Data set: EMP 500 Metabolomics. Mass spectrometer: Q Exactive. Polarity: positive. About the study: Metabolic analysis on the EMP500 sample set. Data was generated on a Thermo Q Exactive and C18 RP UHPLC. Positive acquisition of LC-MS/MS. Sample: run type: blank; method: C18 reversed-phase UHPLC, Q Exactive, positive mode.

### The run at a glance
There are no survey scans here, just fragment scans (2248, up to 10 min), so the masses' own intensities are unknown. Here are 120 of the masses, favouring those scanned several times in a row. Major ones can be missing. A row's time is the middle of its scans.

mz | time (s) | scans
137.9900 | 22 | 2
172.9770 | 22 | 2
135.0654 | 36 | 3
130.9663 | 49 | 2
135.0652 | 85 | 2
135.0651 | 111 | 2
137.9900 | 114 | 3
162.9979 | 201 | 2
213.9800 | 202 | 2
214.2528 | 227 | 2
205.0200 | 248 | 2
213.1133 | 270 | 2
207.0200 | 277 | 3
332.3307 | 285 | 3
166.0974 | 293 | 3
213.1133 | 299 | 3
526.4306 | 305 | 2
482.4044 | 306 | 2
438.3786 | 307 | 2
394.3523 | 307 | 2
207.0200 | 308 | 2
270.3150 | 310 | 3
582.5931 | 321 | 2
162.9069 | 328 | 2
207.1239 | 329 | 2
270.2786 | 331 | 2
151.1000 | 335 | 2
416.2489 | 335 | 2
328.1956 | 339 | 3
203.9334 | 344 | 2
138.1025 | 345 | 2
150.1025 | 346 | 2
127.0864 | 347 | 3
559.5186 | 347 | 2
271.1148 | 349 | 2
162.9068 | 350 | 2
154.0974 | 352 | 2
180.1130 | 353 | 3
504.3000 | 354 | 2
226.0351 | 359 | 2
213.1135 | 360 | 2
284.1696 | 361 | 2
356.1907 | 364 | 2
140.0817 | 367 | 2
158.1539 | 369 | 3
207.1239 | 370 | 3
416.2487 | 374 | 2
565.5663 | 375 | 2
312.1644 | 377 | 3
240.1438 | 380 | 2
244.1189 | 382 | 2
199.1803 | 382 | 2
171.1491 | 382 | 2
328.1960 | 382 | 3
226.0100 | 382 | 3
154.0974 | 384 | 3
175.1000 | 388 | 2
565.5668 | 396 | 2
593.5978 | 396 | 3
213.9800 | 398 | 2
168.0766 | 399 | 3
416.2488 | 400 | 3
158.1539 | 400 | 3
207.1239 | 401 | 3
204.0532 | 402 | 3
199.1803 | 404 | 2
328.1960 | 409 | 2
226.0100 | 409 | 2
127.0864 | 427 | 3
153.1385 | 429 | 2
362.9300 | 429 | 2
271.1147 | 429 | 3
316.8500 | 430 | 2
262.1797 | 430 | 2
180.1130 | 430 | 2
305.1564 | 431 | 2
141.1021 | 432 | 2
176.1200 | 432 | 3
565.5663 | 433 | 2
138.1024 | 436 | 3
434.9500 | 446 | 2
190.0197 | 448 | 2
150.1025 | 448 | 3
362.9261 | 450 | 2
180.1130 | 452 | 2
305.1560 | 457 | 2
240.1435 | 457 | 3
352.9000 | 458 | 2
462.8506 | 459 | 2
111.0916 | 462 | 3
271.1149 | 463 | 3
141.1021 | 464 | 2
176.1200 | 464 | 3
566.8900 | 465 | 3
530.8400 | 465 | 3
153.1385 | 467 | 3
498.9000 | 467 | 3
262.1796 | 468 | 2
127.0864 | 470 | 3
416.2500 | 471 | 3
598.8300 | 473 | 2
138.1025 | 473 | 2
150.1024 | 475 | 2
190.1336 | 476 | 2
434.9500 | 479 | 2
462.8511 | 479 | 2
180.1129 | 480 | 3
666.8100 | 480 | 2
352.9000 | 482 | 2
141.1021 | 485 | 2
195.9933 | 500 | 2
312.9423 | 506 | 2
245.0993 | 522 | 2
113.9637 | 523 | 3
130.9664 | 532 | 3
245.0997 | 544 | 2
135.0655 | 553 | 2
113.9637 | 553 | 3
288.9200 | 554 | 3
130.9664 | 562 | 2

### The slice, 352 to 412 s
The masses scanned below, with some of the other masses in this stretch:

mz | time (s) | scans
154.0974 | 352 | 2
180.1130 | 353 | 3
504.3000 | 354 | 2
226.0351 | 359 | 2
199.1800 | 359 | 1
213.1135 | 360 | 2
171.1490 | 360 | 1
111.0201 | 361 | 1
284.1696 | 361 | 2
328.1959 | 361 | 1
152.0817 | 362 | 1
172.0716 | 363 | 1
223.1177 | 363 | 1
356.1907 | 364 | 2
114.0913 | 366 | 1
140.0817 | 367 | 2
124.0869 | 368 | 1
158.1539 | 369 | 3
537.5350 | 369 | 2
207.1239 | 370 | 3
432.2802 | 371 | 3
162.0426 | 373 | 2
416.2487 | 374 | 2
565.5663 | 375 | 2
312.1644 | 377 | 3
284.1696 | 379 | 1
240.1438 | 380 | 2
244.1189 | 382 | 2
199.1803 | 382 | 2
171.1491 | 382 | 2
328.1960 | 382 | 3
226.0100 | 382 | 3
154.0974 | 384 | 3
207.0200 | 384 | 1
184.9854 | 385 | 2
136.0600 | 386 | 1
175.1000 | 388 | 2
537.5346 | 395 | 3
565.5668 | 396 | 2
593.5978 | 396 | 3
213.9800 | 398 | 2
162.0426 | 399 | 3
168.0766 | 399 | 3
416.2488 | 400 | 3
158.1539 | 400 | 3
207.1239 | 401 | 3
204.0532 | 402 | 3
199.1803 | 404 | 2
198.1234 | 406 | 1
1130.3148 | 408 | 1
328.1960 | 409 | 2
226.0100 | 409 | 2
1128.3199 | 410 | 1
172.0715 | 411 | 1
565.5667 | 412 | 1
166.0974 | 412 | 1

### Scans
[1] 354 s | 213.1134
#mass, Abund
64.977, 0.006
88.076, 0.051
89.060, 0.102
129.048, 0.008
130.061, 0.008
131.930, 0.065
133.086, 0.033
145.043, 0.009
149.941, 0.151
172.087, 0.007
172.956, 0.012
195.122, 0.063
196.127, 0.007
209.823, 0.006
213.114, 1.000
Likely inorganic or metal-containing ion. This scan alone may not settle the call. (p = 0.78)

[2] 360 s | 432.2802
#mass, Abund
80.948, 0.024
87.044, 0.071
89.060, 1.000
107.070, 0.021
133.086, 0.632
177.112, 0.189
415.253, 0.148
[M+NH4]+ of C18H38O10, probably Nonaethylene glycol, OCCOCCOCCOCCOCCOCCOCCOCCOCCO. (p = 0.87).
Annotated peaks: 87.044 C4H7O2+; 89.060 C4H9O2+ (piece *CCOCCO); 133.086 C6H13O3+ (piece *CCOCCOCCO); 177.112 C8H17O4+ (piece *CCOCCOCCOCCO); 415.253 C18H39O10+
Chance of each structure for C18H38O10 [M+NH4]+: Nonaethylene glycol, OCCOCCOCCOCCOCCOCCOCCOCCOCCO (87%); not listed (13%)

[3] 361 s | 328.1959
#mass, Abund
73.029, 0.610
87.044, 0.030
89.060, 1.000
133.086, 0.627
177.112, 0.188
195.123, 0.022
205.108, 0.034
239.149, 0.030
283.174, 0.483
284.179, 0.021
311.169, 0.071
[M+NH4]+ of C13H26O8, probably O=COCCOCCOCCOCCOCCOCCO. (p = 0.75). Class: Carboxylic acids and derivatives.
Annotated peaks: 73.029 C3H5O2+; 89.060 C4H9O2+ (piece *CCOCCO); 133.086 C6H13O3+ (piece *CCOCCOCCO); 177.112 C8H17O4+ (piece *CCOCCOCCOCCO); 283.174 C12H27O7+; 311.169 C13H27O8+
Chance of each structure for C13H26O8 [M+NH4]+: O=COCCOCCOCCOCCOCCOCCO (75%); not listed (25%)

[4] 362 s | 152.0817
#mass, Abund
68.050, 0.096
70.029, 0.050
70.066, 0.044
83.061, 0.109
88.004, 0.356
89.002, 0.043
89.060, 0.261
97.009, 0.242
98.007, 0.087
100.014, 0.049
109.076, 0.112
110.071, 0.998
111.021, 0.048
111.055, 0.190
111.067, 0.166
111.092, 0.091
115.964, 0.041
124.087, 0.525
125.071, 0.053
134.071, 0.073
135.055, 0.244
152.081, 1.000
Composition C7H10N3O+; not identified further. (p = 1.00).
Annotated peaks: 68.050 C4H6N+; 70.029 C3H4NO+; 70.066 C4H8N+; 83.061 C4H7N2+; 109.076 C6H9N2+; 110.071 C5H8N3+; 111.055 C5H7N2O+; 124.087 C6H10N3+; 125.071 C6H9N2O+; 134.071 C7H8N3+; 135.055 C7H7N2O+; 152.081 C7H10N3O+ precursor

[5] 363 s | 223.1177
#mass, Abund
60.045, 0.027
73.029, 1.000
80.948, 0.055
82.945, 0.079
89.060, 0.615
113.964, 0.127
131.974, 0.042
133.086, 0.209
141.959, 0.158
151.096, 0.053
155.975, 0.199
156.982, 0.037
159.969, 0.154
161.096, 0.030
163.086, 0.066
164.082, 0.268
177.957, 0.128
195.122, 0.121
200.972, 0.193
[M+H]+ of C9H18O6; best candidate, uncertain: 2-[2-[2-(2-hydroxyethoxy)ethoxy]ethoxy]ethyl formate, O=COCCOCCOCCOCCO. (p = 0.63). Class: Carboxylic acids and derivatives.
Annotated peaks: 73.029 C3H5O2+; 89.060 C4H9O2+; 133.086 C6H13O3+; 151.096 C6H15O4+; 195.122 C8H19O5+
Chance of each structure for C9H18O6 [M+H]+: 2-[2-[2-(2-hydroxyethoxy)ethoxy]ethoxy]ethyl formate, O=COCCOCCOCCOCCO (63%); not listed (37%)

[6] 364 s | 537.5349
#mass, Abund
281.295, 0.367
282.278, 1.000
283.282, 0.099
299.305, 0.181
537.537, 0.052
[M+H]+ of C34H68N2O2; a weak lead is N-[2-(hexadecanoylamino)ethyl]hexadecanamide, CCCCCCCCCCCCCCCC(=O)NCCNC(=O)CCCCCCCCCCCCCCC or something close to it. (p = 0.68).
Annotated peaks: 281.295 C18H37N2+; 282.278 C18H36NO+; 299.305 C18H39N2O+; 537.537 C34H69N2O2+ precursor

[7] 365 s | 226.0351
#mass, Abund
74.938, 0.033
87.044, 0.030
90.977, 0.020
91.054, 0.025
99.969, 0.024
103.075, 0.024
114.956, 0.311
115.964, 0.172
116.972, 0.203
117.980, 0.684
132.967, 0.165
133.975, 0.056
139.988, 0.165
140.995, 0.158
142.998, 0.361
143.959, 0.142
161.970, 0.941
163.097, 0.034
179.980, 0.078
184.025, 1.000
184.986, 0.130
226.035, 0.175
Likely inorganic or metal-containing ion. This scan alone may not settle the call. (p = 0.78)

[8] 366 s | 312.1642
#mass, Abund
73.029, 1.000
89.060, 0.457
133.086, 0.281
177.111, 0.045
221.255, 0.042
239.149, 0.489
C12H26NO8+; most likely C12H22O8 as [M+NH4]+. No structure assigned. (p = 0.74). Class: Carboxylic acids and derivatives.
Annotated peaks: 73.029 C3H5O2+; 89.060 C4H9O2+; 133.086 C6H13O3+; 177.111 C8H17O4+; 239.149 C10H23O6+
Chance of each structure for C12H22O8 [M+NH4]+: O=COCCOCCOCCOCCOCCOC=O (in silico) (18%); not listed (82%)

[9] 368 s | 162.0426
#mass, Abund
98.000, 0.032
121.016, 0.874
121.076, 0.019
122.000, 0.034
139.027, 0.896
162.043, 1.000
Composition C6H9KN3+; not identified further. This ion alone may not settle the call.

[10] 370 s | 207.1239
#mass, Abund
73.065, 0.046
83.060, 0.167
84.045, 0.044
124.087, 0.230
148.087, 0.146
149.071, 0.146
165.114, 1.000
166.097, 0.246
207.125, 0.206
C10H15N4O+; most likely C10H14N4O as [M+H]+. No structure assigned. (p = 0.73).
Annotated peaks: 73.065 C4H9O+; 83.060 C4H7N2+; 84.045 C4H6NO+; 124.087 C6H10N3+; 148.087 C8H10N3+; 149.071 C8H9N2O+; 165.114 C8H13N4+; 166.097 C8H12N3O+; 207.125 C10H15N4O+ precursor

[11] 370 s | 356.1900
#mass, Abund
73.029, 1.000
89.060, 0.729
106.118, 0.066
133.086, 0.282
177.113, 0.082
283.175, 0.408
C14H30NO9+; most likely C14H26O9 as [M+NH4]+. No structure assigned. (p = 0.73).
Annotated peaks: 73.029 C3H5O2+; 89.060 C4H9O2+; 133.086 C6H13O3+; 177.113 C8H17O4+; 283.175 C12H27O7+
Chance of each structure for C14H26O9 [M+NH4]+: O=C(O)CCOCCOCCOCCOCCOCCC(=O)O (34%); O=COCCOCCOCCOCCOCCOCCOC=O (in silico) (6%); not listed (60%)

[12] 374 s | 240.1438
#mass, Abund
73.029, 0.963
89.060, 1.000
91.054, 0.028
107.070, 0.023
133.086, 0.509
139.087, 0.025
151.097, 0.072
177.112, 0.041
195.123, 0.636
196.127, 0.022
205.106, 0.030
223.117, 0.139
Composition C9H22NO6+; not identified further. (p = 1.00). Class: Carboxylic acids and derivatives.
Annotated peaks: 73.029 C3H5O2+; 89.060 C4H9O2+; 133.086 C6H13O3+; 151.097 C6H15O4+; 177.112 C8H17O4+; 195.123 C8H19O5+; 223.117 C9H19O6+

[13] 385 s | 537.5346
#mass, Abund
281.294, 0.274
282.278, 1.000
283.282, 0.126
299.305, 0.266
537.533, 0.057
[M+H]+ of C34H68N2O2; a weak lead is N-[2-(hexadecanoylamino)ethyl]hexadecanamide, CCCCCCCCCCCCCCCC(=O)NCCNC(=O)CCCCCCCCCCCCCCC or something close to it. (p = 0.68). Class: Fatty Acyls.
Annotated peaks: 281.294 C18H37N2+; 282.278 C18H36NO+; 299.305 C18H39N2O+; 537.533 C34H69N2O2+ precursor

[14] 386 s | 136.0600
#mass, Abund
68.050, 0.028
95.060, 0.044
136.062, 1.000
Tentative composition C4H10NO4+. This scan alone may not settle the call.

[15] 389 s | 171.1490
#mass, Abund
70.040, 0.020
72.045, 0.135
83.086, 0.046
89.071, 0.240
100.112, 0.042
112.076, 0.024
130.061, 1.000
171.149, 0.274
C9H19N2O+; most likely C9H18N2O as [M+H]+. No structure assigned. Much of the strong signal is not assigned to this ion.

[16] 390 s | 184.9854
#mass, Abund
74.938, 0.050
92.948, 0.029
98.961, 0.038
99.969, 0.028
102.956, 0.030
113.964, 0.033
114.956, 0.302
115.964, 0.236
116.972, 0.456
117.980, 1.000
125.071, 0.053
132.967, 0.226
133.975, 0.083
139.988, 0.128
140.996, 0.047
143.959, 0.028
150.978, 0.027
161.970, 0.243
Likely inorganic or metal-containing ion. (p = 0.80)

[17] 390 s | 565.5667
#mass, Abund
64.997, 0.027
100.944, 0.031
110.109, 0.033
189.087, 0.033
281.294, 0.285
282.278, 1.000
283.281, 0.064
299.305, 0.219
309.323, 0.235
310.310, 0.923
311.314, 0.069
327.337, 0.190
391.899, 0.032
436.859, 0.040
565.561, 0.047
Likely N-[2-(hexadecanoylamino)ethyl]octadecanamide, CCCCCCCCCCCCCCCCCC(=O)NCCNC(=O)CCCCCCCCCCCCCCC or a close isomer (C36H72N2O2, [M+H]+). (p = 0.73). Class: Fatty Acyls.
Annotated peaks: 281.294 C18H37N2+; 282.278 C18H36NO+; 299.305 C18H39N2O+; 310.310 C20H40NO+; 327.337 C20H43N2O+; 565.561 C36H73N2O2+ precursor

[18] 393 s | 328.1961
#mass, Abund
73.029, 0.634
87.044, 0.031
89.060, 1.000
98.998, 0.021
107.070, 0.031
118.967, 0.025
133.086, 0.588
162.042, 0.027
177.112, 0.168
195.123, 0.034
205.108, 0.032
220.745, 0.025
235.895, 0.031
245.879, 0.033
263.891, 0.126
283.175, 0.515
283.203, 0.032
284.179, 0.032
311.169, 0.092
[M+NH4]+ of C13H26O8, probably O=COCCOCCOCCOCCOCCOCCO. (p = 0.75). Class: Carboxylic acids and derivatives.
Annotated peaks: 73.029 C3H5O2+; 89.060 C4H9O2+ (piece *CCOCCO); 133.086 C6H13O3+ (piece *CCOCCOCCO); 177.112 C8H17O4+ (piece *CCOCCOCCOCCO); 283.175 C12H27O7+; 311.169 C13H27O8+
Chance of each structure for C13H26O8 [M+NH4]+: O=COCCOCCOCCOCCOCCOCCO (75%); not listed (25%)

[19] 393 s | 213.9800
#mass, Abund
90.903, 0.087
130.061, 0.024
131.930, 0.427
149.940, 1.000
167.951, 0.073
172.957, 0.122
Likely inorganic or metal-containing ion. (p = 0.80)

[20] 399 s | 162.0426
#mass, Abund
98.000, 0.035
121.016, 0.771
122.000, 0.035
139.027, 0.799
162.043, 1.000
Reads as calcium adduct ion (CaC2H10N4O2+). (p = 0.67)

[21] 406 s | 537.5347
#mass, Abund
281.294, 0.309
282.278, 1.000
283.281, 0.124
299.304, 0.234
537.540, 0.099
[M+H]+ of C34H68N2O2; a weak lead is N-[2-(hexadecanoylamino)ethyl]hexadecanamide, CCCCCCCCCCCCCCCC(=O)NCCNC(=O)CCCCCCCCCCCCCCC or something close to it. (p = 0.68).
Annotated peaks: 281.294 C18H37N2+; 282.278 C18H36NO+; 299.304 C18H39N2O+; 537.540 C34H69N2O2+ precursor

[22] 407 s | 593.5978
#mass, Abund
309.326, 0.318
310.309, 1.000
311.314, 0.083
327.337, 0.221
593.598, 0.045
Likely CCCCCCCCCCCCCCCCCC(=O)NCCNC(=O)CCCCCCCCCCCCCCCCC or a close isomer (C38H76N2O2, [M+H]+). (p = 0.75).
Annotated peaks: 309.326 C20H41N2+; 310.309 C20H40NO+; 327.337 C20H43N2O+; 593.598 C38H77N2O2+ precursor

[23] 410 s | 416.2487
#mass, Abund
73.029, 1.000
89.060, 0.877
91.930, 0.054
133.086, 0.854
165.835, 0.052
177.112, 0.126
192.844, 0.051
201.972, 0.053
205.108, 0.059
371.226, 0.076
C17H38NO10+; most likely C17H34O10 as [M+NH4]+. No structure assigned. (p = 0.90).
Annotated peaks: 73.029 C3H5O2+; 89.060 C4H9O2+; 133.086 C6H13O3+; 177.112 C8H17O4+; 205.108 C9H17O5+; 371.226 C16H35O9+
Chance of each structure for C17H34O10 [M+NH4]+: O=COCCOCCOCCOCCOCCOCCOCCOCCO (in silico) (21%); not listed (79%)

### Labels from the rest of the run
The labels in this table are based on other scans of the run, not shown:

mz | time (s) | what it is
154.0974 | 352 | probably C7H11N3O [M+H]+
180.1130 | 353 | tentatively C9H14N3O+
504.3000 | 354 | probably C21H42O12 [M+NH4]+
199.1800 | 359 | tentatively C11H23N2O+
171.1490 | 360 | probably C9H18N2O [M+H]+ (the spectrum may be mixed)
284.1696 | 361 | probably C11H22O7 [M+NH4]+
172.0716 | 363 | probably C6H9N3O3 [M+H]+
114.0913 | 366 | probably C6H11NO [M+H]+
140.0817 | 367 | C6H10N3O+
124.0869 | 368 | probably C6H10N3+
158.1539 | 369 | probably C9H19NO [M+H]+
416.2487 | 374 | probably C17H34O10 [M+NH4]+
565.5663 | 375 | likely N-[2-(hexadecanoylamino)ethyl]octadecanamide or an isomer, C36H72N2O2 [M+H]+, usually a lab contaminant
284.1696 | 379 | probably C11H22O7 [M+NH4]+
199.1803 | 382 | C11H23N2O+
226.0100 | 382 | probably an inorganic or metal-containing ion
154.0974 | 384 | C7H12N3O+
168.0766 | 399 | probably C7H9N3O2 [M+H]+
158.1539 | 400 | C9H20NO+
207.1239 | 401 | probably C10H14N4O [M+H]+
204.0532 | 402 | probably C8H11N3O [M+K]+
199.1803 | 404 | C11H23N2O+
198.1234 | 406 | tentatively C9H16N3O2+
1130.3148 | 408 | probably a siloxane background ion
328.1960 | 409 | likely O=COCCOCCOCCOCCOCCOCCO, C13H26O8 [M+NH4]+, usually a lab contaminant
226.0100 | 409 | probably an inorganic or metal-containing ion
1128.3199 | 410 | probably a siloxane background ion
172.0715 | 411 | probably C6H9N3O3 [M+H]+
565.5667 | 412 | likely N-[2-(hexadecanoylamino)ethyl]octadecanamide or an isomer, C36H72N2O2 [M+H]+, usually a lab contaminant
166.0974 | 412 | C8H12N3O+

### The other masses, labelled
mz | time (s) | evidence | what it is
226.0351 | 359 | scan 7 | probably an inorganic or metal-containing ion
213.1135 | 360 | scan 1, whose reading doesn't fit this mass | unlabelled
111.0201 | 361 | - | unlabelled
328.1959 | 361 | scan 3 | likely O=COCCOCCOCCOCCOCCOCCO, C13H26O8 [M+NH4]+, usually a lab contaminant
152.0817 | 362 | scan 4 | C7H10N3O+
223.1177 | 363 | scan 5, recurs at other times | tentatively 2-[2-[2-(2-hydroxyethoxy)ethoxy]ethoxy]ethyl formate, C9H18O6 [M+H]+, usually a lab contaminant (perhaps background, or a peak's tail)
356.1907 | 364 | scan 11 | probably C14H26O9 [M+NH4]+
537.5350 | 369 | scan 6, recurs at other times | tentatively N-[2-(hexadecanoylamino)ethyl]hexadecanamide or an isomer, C34H68N2O2 [M+H]+, usually a lab contaminant (perhaps background, or a peak's tail)
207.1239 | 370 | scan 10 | probably C10H14N4O [M+H]+
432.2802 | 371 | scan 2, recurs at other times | likely Nonaethylene glycol, C18H38O10 [M+NH4]+, usually a lab contaminant (perhaps background, or a peak's tail)
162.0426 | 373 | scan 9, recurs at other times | probably C6H9KN3+ (perhaps background, or a peak's tail)
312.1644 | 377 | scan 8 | probably C12H22O8 [M+NH4]+
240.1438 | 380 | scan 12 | C9H22NO6+
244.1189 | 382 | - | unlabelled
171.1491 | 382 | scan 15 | probably C9H18N2O [M+H]+ (the spectrum may be mixed)
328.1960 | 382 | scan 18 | likely O=COCCOCCOCCOCCOCCOCCO, C13H26O8 [M+NH4]+, usually a lab contaminant
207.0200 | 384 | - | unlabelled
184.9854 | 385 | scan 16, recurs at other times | probably an inorganic or metal-containing ion (perhaps background, or a peak's tail)
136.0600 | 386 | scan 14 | tentatively C4H10NO4+
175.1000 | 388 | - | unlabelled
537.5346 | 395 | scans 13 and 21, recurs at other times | tentatively N-[2-(hexadecanoylamino)ethyl]hexadecanamide or an isomer, C34H68N2O2 [M+H]+, usually a lab contaminant (perhaps background, or a peak's tail)
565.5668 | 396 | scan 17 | likely N-[2-(hexadecanoylamino)ethyl]octadecanamide or an isomer, C36H72N2O2 [M+H]+, usually a lab contaminant
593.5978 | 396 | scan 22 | likely CCCCCCCCCCCCCCCCCC(=O)NCCNC(=O)CCCCCCCCCCCCCCCCC or an isomer, C38H76N2O2 [M+H]+, usually a lab contaminant
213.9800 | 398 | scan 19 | probably an inorganic or metal-containing ion
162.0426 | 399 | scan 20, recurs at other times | probably a calcium adduct ion (perhaps background, or a peak's tail)
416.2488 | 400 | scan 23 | probably C17H34O10 [M+NH4]+